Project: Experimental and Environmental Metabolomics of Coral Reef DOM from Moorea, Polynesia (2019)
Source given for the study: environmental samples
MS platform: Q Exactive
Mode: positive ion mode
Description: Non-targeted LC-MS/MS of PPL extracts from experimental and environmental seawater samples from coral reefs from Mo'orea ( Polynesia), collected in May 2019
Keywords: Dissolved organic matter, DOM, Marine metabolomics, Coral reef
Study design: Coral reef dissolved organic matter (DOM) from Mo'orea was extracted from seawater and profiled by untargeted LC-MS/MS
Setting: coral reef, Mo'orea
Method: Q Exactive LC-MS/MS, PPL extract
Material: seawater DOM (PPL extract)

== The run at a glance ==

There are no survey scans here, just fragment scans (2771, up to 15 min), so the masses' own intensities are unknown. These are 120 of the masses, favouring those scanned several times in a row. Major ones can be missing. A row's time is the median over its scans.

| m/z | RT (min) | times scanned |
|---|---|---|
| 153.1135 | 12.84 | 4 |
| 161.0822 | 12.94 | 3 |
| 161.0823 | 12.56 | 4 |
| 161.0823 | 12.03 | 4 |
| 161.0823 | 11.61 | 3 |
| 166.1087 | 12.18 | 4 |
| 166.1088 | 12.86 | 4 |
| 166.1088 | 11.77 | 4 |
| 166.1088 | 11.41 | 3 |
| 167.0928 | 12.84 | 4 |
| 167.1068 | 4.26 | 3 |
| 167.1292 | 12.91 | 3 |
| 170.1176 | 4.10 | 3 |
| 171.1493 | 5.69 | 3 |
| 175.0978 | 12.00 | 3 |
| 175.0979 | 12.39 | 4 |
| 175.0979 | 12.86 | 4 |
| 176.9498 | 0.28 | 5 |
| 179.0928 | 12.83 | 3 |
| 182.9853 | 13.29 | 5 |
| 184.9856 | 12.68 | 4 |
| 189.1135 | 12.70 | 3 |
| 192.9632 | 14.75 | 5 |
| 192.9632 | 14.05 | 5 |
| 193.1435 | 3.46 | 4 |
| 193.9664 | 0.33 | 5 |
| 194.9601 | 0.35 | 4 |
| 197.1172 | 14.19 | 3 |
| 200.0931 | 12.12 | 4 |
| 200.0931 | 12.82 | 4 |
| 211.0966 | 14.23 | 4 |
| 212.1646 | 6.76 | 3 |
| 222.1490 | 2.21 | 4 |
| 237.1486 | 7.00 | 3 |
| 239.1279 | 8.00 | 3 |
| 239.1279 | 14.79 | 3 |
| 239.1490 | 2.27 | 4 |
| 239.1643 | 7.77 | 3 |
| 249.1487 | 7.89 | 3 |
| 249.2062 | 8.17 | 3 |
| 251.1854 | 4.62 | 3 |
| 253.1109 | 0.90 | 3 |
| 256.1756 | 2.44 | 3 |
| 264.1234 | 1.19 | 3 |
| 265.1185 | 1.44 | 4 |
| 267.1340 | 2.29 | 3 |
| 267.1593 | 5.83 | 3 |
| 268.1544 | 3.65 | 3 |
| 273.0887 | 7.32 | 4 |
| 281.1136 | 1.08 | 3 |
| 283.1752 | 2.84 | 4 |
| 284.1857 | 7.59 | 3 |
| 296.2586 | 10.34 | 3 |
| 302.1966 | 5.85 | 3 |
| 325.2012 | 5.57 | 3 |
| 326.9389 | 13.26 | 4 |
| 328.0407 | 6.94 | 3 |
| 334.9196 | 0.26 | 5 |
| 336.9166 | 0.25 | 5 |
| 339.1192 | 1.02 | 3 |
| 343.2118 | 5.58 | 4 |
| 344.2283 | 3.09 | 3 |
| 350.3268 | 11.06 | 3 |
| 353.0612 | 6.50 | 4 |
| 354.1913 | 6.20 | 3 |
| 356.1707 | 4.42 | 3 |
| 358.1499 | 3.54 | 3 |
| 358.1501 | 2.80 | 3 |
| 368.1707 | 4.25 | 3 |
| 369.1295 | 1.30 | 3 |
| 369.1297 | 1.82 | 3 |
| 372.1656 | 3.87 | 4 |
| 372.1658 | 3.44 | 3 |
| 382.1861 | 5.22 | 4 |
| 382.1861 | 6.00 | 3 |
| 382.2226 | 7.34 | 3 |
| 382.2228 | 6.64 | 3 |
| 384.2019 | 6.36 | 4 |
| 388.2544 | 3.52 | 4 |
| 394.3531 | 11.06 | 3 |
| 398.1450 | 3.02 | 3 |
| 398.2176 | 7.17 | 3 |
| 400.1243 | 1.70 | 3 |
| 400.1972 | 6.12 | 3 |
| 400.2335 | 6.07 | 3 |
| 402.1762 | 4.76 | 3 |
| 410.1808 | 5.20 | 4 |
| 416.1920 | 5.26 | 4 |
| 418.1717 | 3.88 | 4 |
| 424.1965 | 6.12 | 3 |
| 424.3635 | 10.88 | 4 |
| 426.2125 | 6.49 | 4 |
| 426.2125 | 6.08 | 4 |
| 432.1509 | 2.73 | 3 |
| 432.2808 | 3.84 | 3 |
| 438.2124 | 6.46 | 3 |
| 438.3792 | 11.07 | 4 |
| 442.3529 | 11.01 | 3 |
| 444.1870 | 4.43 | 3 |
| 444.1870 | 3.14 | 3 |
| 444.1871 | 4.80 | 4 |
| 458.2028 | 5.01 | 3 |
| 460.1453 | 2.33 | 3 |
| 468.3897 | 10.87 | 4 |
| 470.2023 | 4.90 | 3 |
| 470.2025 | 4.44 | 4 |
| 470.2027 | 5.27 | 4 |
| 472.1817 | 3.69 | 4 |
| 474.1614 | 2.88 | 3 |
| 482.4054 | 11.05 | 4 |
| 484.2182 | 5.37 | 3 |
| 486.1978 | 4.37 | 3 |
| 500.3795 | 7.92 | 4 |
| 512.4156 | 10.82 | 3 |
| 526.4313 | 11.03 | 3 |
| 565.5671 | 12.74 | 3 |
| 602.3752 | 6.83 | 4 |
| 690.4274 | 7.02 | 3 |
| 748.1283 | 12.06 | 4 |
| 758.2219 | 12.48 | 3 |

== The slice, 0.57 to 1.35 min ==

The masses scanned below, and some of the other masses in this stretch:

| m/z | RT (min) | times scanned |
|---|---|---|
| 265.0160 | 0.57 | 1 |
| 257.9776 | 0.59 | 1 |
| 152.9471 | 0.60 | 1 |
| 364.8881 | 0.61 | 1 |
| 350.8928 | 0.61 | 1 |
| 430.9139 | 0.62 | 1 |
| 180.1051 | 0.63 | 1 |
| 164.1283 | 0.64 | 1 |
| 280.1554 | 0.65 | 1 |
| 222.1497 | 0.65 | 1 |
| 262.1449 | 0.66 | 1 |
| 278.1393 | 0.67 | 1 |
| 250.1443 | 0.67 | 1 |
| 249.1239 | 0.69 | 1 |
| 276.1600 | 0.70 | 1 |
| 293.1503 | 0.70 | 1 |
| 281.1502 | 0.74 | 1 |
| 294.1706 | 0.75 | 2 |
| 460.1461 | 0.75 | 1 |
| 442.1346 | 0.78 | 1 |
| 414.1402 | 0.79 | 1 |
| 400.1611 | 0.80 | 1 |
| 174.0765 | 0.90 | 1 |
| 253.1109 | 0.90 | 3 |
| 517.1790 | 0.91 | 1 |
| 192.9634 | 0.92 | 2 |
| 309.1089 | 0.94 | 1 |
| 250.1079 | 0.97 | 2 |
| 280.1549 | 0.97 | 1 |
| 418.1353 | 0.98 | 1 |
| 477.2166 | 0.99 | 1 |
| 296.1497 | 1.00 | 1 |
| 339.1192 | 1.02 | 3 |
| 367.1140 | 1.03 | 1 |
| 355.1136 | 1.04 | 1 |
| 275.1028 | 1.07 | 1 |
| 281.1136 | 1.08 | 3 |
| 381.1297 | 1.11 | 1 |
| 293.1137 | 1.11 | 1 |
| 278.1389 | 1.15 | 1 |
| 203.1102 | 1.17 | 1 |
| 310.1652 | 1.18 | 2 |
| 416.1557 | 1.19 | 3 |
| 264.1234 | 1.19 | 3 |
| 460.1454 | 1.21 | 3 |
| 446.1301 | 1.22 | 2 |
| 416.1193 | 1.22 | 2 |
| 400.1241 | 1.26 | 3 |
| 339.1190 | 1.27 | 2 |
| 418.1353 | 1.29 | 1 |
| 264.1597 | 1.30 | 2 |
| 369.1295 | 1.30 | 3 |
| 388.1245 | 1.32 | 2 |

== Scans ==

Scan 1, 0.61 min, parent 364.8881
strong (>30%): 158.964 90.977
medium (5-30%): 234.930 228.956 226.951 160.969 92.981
Reads as inorganic or metal-containing ion. Confidence 0.65.

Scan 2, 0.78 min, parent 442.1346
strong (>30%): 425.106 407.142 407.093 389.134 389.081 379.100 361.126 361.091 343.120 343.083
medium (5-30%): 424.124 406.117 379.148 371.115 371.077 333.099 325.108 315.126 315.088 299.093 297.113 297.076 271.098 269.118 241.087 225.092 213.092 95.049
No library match. No confident formula. Neutral losses: H2O to 424.124. Low-mass fragments fit 95.049 C6H7O+.

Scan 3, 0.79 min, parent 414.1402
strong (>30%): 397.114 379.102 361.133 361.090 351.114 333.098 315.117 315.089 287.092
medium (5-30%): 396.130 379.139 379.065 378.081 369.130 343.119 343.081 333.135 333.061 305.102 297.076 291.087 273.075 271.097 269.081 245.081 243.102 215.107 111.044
The ion is C18H24NO10+.

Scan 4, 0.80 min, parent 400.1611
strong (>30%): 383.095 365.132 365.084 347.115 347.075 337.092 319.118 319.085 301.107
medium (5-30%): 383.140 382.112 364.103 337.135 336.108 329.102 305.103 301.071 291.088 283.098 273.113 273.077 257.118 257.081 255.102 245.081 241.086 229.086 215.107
Ion C18H26NO9+, likely [M+NH4]+ of C18H22O9; structure open.

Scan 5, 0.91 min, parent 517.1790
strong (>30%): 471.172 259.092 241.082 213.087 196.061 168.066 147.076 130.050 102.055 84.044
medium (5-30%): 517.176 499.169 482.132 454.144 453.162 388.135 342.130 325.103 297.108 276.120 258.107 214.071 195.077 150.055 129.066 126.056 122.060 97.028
Tentative composition C20H29N4O12+. Confidence 0.80. Likely class: Carboxylic acids and derivatives.

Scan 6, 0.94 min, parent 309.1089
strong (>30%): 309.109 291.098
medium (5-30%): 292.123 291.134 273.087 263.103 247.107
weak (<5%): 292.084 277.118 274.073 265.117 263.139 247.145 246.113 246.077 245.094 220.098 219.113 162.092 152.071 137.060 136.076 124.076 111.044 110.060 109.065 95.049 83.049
Ion C14H17N2O6+, likely [M+H]+ of C14H16N2O6; structure open. Confidence 0.83.
Chance of each structure for C14H16N2O6 [M+H]+: 0.10 Indicaxanthin, O=C([O-])C1=CC(=CC=[N+]2CCCC2C(=O)O)CC(C(=O)O)N1 | 0.90 not listed

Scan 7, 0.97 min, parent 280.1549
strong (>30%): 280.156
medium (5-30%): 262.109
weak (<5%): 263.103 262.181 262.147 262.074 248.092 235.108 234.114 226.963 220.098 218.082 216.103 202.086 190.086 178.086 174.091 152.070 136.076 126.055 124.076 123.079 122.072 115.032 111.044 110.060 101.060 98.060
Tentative composition C15H22NO4+. A better scan would help confirm this. Confidence 0.86.

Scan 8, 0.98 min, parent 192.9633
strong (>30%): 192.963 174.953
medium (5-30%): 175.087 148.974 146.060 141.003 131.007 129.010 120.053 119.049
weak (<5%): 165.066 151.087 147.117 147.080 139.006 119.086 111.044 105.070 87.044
Tentative composition C7H5Cl2O2+. What was isolated is the M+2 isotope of that ion.

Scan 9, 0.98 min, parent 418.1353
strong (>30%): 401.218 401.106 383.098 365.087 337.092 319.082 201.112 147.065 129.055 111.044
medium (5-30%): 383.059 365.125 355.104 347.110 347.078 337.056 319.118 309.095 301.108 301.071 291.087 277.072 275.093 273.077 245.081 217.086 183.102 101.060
Ion C17H24NO11+, likely [M+NH4]+ of C17H20O11; structure open. Confidence 0.90.

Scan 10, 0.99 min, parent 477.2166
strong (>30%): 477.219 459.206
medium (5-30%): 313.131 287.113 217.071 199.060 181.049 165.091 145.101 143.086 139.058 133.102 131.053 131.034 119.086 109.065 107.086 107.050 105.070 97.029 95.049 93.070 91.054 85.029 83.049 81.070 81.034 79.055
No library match. Candidate ion formulas, none certain: C17H34N4NaO10+, score 0.44. Neutral losses: H2O to 459.206. Low-mass fragments fit 131.034 C5H7O4+, 105.070 C8H9+, 97.029 C5H5O2+, 85.029 C4H5O2+, 83.049 C5H7O+.

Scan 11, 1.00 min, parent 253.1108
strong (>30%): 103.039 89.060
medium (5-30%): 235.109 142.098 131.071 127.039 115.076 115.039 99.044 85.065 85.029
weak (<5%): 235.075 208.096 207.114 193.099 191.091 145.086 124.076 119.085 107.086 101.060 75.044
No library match. Candidate ion formulas, none certain: C10H21O5S+, score 0.09. Low-mass fragments fit 131.071 C6H11O3+, 115.076 C6H11O2+, 103.039 C4H7O3+, 89.060 C4H9O2+, 85.065 C5H9O+.

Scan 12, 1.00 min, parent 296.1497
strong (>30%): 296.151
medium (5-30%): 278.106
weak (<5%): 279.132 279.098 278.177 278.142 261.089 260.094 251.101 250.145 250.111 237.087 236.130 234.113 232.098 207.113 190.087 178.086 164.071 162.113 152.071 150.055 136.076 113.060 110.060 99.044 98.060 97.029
Probably not a sample metabolite as such: calcium adduct ion, CaC9H26N3O5+. Confidence 0.50.

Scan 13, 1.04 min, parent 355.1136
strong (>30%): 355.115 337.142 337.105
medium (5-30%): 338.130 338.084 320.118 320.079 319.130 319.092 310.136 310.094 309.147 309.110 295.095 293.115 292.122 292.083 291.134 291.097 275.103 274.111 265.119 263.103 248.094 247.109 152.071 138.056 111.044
Ion C15H19N2O8+, likely [M+H]+ of C15H18N2O8; structure open.

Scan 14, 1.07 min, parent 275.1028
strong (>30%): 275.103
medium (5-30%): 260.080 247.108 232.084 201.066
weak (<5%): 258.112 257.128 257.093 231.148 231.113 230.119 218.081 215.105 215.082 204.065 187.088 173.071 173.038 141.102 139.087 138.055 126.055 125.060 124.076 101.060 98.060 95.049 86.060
The ion is C14H15N2O4+. Confidence 0.96.

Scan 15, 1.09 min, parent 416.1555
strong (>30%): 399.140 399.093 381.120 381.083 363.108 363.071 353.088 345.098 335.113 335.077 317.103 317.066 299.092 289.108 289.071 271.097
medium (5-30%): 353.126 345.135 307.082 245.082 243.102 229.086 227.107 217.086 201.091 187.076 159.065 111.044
Ion C18H26NO10+, likely [M+NH4]+ of C18H22O10; structure open. Confidence 0.94.

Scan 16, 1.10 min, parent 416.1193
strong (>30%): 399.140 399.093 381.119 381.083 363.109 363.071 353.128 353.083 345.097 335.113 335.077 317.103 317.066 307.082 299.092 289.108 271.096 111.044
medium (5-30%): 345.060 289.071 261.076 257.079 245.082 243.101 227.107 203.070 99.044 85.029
Ion C17H22NO11+, likely [M+NH4]+ of C17H18O11; structure open. Confidence 0.91.

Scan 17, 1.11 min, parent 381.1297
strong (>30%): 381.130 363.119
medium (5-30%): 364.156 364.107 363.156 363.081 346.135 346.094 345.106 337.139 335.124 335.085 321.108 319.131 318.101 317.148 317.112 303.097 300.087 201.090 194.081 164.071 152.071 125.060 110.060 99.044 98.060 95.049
The ion is C17H21N2O8+.

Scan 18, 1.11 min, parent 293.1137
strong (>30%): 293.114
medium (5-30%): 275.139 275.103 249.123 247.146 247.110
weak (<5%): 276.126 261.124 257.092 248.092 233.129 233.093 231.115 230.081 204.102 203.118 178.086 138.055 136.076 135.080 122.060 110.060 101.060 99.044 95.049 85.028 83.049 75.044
The ion is C14H17N2O5+. Confidence 0.99.

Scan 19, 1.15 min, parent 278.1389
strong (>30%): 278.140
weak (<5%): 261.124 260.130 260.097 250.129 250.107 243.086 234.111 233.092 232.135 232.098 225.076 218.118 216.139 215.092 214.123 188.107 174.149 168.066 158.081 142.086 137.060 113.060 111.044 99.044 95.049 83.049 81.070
Ion C15H20NO4+, likely [M+H]+ of C15H19NO4; structure open. Confidence 0.80.

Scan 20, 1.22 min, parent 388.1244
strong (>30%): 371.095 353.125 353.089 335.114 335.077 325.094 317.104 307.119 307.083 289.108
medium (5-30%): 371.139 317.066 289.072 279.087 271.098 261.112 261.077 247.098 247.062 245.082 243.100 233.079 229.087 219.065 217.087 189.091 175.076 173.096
Ion C16H22NO10+, likely [M+NH4]+ of C16H18O10; structure open.

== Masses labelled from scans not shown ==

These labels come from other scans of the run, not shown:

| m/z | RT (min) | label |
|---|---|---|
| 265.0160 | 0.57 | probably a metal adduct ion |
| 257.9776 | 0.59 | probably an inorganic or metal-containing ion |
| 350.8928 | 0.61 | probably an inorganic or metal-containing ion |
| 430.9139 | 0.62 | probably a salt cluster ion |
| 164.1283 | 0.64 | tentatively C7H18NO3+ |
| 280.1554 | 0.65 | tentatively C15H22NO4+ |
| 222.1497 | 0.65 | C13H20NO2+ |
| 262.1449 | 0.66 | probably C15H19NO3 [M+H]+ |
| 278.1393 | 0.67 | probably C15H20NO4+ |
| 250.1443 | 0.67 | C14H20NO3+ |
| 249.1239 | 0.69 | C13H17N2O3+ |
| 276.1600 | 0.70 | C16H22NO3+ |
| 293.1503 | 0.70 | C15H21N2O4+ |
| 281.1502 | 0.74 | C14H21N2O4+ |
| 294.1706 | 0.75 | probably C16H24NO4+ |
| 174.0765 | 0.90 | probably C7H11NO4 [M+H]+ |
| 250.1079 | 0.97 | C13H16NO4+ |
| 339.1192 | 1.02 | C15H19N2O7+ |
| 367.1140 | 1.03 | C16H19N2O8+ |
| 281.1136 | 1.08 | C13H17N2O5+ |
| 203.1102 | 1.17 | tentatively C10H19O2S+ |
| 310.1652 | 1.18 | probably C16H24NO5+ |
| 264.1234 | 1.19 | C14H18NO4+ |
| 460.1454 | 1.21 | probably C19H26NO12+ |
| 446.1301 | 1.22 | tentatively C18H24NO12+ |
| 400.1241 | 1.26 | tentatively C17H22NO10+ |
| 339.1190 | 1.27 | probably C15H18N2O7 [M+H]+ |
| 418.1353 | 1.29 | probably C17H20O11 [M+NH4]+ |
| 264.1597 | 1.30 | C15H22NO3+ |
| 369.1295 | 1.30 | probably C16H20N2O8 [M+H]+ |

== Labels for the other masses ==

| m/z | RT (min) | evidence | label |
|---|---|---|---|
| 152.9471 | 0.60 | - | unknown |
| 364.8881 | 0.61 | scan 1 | probably an inorganic or metal-containing ion |
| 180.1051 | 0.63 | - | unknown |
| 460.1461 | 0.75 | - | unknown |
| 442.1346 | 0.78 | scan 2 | unknown |
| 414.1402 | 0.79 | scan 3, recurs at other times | probably C18H24NO10+ (perhaps background, or a peak's tail) |
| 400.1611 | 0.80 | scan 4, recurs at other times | probably C18H22O9 [M+NH4]+ (perhaps background, or a peak's tail) |
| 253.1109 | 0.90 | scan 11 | unknown |
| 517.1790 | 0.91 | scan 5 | tentatively C20H29N4O12+ |
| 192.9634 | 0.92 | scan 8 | perhaps an isotope peak of C7H5Cl2O2+ |
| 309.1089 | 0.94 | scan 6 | probably C14H16N2O6 [M+H]+ |
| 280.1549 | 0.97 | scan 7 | tentatively C15H22NO4+ |
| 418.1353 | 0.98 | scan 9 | probably C17H20O11 [M+NH4]+ |
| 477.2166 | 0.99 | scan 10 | unknown |
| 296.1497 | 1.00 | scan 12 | probably a calcium adduct ion |
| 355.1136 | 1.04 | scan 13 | probably C15H18N2O8 [M+H]+ |
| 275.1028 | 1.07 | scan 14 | C14H15N2O4+ |
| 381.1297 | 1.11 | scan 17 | probably C17H21N2O8+ |
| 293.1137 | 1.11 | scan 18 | C14H17N2O5+ |
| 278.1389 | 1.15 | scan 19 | probably C15H19NO4 [M+H]+ |
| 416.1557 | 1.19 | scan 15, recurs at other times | probably C18H22O10 [M+NH4]+ (perhaps background, or a peak's tail) |
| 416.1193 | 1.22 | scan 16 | probably C17H18O11 [M+NH4]+ |
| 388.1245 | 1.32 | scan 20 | probably C16H18O10 [M+NH4]+ |